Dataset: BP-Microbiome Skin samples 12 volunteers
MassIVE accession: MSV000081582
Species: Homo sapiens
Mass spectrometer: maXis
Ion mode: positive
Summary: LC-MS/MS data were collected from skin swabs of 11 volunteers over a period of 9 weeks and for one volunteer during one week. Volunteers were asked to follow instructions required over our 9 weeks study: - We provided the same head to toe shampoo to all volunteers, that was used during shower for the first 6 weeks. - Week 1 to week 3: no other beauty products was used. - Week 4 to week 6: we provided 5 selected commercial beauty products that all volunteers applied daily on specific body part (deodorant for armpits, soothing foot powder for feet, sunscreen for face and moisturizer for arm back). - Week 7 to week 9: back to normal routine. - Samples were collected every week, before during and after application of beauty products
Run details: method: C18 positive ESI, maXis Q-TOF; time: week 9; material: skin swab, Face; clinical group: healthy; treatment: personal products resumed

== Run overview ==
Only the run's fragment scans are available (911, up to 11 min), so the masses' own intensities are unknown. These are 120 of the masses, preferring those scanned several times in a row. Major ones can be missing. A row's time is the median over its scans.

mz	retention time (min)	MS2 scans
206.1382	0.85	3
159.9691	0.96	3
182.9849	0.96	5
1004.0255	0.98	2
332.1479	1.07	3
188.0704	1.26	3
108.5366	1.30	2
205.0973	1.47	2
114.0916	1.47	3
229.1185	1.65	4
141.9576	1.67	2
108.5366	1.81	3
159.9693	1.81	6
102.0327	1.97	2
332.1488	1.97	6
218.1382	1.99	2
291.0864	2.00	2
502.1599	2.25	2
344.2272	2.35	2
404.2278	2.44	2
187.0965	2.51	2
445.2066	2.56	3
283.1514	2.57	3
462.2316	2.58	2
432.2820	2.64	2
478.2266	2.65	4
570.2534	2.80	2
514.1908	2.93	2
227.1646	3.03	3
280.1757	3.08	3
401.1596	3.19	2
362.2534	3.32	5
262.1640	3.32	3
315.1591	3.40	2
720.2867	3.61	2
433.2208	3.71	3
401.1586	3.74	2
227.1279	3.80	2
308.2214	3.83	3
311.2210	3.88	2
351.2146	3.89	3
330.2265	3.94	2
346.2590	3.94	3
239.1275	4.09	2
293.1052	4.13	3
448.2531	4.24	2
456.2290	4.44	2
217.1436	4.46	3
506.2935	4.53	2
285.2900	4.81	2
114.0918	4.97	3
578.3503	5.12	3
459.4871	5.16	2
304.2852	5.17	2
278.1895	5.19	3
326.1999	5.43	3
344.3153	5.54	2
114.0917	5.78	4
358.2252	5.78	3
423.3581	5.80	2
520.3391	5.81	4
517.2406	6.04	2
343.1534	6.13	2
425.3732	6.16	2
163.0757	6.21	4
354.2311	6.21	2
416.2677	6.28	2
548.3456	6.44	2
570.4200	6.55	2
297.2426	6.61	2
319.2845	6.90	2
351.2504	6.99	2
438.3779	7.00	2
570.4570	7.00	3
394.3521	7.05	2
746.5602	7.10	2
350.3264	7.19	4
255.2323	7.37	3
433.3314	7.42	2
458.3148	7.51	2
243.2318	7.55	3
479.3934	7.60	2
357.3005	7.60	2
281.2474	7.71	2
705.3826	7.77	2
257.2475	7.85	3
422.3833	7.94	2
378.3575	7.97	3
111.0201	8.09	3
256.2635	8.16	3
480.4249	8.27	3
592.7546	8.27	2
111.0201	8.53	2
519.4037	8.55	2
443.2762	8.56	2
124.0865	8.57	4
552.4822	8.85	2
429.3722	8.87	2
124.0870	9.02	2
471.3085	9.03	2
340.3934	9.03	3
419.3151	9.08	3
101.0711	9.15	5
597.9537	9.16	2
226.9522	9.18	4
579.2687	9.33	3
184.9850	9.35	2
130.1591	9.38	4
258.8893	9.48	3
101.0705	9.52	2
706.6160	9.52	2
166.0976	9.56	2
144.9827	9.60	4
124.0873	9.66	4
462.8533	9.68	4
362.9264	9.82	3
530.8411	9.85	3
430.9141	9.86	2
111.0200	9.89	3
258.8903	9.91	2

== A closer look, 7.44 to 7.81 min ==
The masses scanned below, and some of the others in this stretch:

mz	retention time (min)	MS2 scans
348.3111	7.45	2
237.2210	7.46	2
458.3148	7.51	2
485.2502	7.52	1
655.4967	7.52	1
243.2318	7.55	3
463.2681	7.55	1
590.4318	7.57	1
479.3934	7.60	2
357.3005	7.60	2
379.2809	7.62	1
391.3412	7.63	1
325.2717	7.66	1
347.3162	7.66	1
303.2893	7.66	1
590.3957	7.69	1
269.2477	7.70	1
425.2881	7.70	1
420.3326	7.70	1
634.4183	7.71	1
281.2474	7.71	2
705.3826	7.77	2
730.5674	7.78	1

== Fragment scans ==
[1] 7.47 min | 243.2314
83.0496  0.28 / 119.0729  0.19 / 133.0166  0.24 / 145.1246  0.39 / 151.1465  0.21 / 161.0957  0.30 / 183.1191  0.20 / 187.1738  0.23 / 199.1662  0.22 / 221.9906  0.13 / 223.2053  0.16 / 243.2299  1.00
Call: Ion formula probably C15H31O2+. This scan alone may not settle the call. Some main peaks are unassigned, so the spectrum may be mixed.

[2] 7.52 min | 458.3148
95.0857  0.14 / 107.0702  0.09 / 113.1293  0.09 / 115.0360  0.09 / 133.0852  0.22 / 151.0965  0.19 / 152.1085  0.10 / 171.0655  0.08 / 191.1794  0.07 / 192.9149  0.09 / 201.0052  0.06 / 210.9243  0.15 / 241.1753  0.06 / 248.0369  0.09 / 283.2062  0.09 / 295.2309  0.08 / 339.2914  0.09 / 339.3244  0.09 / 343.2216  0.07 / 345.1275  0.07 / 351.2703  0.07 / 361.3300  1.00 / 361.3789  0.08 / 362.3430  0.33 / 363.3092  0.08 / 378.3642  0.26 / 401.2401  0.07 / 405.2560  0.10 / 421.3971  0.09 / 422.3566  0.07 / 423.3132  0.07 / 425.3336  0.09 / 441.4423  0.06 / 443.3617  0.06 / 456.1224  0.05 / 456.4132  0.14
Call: Low-mass fragments fit 107.0702 C4H11O3+, 95.0857 C7H11+. No formula scored well. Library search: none.

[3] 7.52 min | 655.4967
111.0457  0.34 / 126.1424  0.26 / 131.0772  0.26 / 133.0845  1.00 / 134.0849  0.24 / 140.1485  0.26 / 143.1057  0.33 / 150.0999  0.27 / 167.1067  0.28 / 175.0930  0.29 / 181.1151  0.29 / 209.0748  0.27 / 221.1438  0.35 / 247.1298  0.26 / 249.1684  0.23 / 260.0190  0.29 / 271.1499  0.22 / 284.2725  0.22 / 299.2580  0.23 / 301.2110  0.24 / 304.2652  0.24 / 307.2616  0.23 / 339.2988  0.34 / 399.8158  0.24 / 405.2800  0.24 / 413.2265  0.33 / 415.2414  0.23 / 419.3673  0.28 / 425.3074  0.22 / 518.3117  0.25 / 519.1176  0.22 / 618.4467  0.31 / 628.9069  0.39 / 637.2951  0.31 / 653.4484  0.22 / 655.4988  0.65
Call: Ion formula probably C34H71O11+. This scan alone may not settle the call. Some main peaks are unassigned, so the spectrum may be mixed.

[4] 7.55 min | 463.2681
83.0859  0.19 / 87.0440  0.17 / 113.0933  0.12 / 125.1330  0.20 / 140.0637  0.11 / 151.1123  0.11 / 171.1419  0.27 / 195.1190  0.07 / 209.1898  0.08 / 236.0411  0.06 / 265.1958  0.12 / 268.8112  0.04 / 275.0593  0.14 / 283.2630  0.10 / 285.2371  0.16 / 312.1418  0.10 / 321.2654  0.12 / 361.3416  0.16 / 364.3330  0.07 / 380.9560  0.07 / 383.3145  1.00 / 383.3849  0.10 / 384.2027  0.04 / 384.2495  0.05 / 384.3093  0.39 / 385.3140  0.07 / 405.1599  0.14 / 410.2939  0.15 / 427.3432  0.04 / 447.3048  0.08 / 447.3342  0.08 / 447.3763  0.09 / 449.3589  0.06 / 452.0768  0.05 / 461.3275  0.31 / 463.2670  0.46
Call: Low-mass fragments fit 125.1330 C9H17+, 87.0440 C4H7O2+, 83.0859 C6H11+. No formula scored well. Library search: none.

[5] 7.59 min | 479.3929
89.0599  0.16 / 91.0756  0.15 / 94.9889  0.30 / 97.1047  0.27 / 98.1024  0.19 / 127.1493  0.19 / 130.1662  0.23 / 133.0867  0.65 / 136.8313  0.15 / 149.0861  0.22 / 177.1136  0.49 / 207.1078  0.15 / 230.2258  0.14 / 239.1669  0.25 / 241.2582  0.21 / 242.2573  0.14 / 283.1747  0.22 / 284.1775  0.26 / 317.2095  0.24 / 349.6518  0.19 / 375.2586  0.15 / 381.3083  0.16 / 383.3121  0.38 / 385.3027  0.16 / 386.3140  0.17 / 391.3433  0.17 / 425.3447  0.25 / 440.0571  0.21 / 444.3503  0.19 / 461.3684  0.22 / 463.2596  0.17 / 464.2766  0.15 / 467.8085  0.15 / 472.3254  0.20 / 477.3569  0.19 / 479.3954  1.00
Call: Fragment formulas: 383.3121 C23H43O4+, 283.1747 C12H27O7+. Ion formula probably C26H55O7+. Some main peaks are unassigned, so the spectrum may be mixed.

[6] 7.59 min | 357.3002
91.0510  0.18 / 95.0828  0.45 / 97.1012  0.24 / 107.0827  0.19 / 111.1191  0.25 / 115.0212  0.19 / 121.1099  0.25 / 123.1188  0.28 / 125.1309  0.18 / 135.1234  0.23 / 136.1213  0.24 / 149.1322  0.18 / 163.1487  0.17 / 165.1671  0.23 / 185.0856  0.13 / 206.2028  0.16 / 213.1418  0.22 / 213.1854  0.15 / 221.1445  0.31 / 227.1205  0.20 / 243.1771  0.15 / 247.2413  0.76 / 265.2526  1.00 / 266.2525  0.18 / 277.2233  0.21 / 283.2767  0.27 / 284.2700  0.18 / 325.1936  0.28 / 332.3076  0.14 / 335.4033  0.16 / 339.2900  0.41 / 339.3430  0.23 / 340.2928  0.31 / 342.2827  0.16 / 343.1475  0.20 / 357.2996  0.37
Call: Precursor loses H2O to 339.2900. Assigned product ions: 265.2526 C18H33O+, 247.2413 C18H31+. Composition C21H41O4+; not identified further. Some main peaks are unassigned, so the spectrum may be mixed.

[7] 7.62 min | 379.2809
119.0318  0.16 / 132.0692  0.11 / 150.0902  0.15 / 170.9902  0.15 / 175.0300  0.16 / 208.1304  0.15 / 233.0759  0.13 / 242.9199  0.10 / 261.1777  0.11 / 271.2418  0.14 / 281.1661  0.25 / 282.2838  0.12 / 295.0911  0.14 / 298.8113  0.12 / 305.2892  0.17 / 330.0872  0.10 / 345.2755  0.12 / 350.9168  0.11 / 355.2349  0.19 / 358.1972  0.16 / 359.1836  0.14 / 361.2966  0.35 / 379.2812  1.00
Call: Ion formula probably C21H40NaO4+. This ion alone may not settle the call. Some main peaks are unassigned, so the spectrum may be mixed.

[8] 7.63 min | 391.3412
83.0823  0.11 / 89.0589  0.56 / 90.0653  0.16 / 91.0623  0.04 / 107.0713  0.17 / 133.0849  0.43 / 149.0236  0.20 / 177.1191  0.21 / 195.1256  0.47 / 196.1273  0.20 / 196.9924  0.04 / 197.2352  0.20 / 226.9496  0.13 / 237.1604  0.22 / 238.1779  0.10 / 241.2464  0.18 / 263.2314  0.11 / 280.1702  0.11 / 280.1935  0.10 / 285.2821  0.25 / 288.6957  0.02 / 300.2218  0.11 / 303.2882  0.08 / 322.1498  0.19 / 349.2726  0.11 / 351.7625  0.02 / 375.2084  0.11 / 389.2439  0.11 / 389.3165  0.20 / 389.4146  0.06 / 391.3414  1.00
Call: Ion formula probably C22H47O5+. This scan alone may not settle the call. Some main peaks are unassigned, so the spectrum may be mixed.

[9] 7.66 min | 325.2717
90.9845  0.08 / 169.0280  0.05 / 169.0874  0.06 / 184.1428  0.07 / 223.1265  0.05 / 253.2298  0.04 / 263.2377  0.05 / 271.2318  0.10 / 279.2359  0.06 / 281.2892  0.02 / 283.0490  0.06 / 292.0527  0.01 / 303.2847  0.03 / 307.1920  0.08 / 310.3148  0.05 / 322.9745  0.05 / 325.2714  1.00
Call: Ion formula probably C20H37O3+. This scan alone may not settle the call.

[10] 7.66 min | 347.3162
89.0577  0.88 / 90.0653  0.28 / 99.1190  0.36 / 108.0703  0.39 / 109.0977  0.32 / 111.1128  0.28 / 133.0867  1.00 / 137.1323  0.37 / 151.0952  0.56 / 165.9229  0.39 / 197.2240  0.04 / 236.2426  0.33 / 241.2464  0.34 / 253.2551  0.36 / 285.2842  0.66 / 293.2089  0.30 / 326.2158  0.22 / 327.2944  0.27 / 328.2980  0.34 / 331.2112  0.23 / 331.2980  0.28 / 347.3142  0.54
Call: Assigned ions: 151.0952 C6H15O4+, 137.1323 C10H17+. Tentatively 2-[2-(2-tetradecoxyethoxy)ethoxy]ethanol, CCCCCCCCCCCCCCOCCOCCOCCO or a related isomer (C20H42O4, [M+H]+). Some main peaks are unassigned, so the spectrum may be mixed.

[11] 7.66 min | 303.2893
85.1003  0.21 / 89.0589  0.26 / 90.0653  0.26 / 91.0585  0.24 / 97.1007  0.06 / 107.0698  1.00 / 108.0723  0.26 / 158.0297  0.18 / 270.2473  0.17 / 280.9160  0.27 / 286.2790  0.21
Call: Ion formula probably C18H39O3+. This ion alone may not settle the call.

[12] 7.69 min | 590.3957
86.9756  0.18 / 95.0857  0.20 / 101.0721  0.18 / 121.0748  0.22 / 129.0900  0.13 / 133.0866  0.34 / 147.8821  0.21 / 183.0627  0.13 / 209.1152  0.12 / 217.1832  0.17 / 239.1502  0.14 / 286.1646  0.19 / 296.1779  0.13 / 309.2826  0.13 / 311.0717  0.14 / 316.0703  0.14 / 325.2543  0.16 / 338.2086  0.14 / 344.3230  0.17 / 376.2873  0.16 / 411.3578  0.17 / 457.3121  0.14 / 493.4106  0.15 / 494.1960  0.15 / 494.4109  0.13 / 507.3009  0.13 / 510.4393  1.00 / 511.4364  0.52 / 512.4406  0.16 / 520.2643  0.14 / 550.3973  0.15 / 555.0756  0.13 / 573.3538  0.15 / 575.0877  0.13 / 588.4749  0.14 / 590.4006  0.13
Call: Precursor loses SO3 to 510.4393. Low-mass fragments fit 101.0721 C4H9N2O+, 95.0857 C7H11+. No formula scored well. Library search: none.

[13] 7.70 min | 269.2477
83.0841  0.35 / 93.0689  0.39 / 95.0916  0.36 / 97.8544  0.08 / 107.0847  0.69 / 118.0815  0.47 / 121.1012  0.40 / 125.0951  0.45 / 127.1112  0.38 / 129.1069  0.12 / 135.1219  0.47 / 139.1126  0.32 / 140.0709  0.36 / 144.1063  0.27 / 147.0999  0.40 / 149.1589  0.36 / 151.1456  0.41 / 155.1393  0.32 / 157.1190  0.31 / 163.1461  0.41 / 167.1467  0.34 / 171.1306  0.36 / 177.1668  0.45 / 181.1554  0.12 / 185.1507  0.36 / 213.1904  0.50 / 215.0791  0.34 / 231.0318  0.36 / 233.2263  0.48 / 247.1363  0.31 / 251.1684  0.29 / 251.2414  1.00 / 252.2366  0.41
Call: Precursor loses 2 H2O to 233.2263. Assigned ions: 233.2263 C17H29+, 125.0951 C8H13O+, 107.0847 C8H11+. Ion formula probably C17H33O2+. Some main peaks are unassigned, so the spectrum may be mixed.

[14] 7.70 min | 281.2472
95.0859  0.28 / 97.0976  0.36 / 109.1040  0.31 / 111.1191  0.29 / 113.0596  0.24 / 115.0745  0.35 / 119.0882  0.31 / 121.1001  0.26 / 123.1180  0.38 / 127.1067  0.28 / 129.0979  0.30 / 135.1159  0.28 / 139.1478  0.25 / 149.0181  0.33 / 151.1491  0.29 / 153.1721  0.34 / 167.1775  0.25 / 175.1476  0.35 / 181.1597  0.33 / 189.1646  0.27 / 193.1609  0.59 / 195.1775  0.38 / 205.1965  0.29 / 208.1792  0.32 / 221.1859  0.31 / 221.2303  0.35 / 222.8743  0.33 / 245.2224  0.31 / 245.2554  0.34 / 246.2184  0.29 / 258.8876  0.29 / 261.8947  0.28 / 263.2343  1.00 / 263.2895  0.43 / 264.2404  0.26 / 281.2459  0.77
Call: Peaks explained: 263.2343 C18H31O+, 205.1965 C15H25+, 181.1597 C12H21O+, 151.1491 C11H19+, 123.1180 C9H15+, 115.0745 C6H11O2+. Composition C18H33O2+; not identified further. Some main peaks are unassigned, so the spectrum may be mixed.

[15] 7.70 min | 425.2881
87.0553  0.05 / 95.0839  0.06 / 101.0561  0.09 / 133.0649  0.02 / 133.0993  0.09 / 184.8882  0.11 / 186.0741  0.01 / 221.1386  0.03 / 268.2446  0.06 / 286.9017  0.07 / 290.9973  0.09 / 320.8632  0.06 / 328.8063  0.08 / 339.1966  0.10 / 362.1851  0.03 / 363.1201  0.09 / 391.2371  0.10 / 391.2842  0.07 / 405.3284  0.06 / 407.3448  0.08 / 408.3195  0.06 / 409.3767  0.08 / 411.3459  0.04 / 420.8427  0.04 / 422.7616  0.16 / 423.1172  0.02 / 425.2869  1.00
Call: Ion formula probably C22H42NaO6+. This ion alone may not settle the call.

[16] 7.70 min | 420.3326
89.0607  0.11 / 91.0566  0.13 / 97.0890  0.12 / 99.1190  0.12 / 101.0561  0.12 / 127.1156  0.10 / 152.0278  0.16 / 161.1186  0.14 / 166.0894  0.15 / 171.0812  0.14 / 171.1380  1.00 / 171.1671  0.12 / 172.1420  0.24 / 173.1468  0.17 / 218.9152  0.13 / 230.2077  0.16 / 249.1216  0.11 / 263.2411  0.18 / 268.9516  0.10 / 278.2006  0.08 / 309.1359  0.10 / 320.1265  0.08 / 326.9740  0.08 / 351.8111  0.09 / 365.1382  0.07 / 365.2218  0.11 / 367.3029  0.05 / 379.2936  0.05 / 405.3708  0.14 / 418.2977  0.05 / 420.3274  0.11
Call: Assigned ions: 171.1380 C10H19O2+, 171.0812 C12H11O+. Tentatively Triethylene glycol bis(2-ethylhexanoate), CCCCC(CC)C(=O)OCCOCCOCCOC(=O)C(CC)CCCC or a related isomer (C22H42O6, [M+NH4]+).

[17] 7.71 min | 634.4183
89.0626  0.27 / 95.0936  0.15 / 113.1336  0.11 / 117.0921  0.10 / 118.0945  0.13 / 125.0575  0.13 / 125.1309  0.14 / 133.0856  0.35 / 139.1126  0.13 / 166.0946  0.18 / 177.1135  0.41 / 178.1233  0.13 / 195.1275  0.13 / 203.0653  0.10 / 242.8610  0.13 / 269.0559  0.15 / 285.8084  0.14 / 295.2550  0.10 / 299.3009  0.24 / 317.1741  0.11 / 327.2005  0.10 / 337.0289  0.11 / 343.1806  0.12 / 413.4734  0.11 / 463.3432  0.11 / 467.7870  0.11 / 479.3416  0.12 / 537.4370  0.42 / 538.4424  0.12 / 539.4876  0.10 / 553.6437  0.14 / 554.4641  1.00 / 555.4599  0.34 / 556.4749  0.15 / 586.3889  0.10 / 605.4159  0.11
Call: Precursor loses SO3 to 554.4641. Low-mass fragments fit 139.1126 C9H15O+, 125.1309 C9H17+, 117.0921 C6H13O2+, 113.1336 C8H17+. No formula scored well. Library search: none.

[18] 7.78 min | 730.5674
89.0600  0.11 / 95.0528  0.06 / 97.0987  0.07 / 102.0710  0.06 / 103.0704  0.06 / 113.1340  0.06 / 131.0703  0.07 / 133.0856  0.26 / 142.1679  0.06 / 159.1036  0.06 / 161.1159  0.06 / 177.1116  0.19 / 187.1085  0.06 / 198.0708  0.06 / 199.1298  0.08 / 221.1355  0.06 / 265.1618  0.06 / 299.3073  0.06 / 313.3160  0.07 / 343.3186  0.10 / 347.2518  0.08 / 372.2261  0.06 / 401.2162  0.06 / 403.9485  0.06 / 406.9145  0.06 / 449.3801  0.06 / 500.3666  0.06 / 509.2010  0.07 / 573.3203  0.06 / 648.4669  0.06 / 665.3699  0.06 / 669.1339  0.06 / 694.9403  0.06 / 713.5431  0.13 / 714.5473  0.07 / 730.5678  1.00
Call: Precursor loses NH3 to 713.5431. Ion formula probably C37H80NO12+.

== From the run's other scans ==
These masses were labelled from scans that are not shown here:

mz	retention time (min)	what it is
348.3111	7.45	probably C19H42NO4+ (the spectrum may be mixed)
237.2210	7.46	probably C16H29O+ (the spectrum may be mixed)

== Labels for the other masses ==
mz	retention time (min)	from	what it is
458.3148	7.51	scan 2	no label
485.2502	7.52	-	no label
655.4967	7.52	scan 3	tentatively C34H71O11+ (the spectrum may be mixed)
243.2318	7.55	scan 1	tentatively C15H31O2+ (the spectrum may be mixed)
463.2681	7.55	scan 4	no label
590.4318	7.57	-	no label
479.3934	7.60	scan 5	tentatively C26H55O7+ (the spectrum may be mixed)
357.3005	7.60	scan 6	probably C21H41O4+ (the spectrum may be mixed)
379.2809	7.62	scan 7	tentatively C21H40NaO4+ (the spectrum may be mixed)
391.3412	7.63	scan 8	tentatively C22H47O5+ (the spectrum may be mixed)
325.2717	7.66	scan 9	tentatively C20H37O3+
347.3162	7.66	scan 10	tentatively 2-[2-(2-tetradecoxyethoxy)ethoxy]ethanol or an isomer, C20H42O4 [M+H]+ (the spectrum may be mixed), usually a lab contaminant
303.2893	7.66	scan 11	tentatively C18H39O3+
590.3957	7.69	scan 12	no label
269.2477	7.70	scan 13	tentatively C17H33O2+ (the spectrum may be mixed)
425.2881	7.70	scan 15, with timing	probably [M+Na]+ of the molecule that gives 420.3326 (tentatively Triethylene glycol bis(2-ethylhexanoate) or an isomer), usually a lab contaminant
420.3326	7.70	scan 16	tentatively Triethylene glycol bis(2-ethylhexanoate) or an isomer, C22H42O6 [M+NH4]+, usually a lab contaminant
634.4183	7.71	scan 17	no label
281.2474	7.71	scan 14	probably C18H33O2+ (the spectrum may be mixed)
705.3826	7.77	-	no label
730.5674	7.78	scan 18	tentatively C37H80NO12+

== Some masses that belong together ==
- At 7.70 min, 2 masses probably come from one molecule, tentatively Triethylene glycol bis(2-ethylhexanoate) or an isomer (C22H42O6), usually a lab contaminant: 420.3326 [M+NH4]+ and 425.2881 [M+Na]+.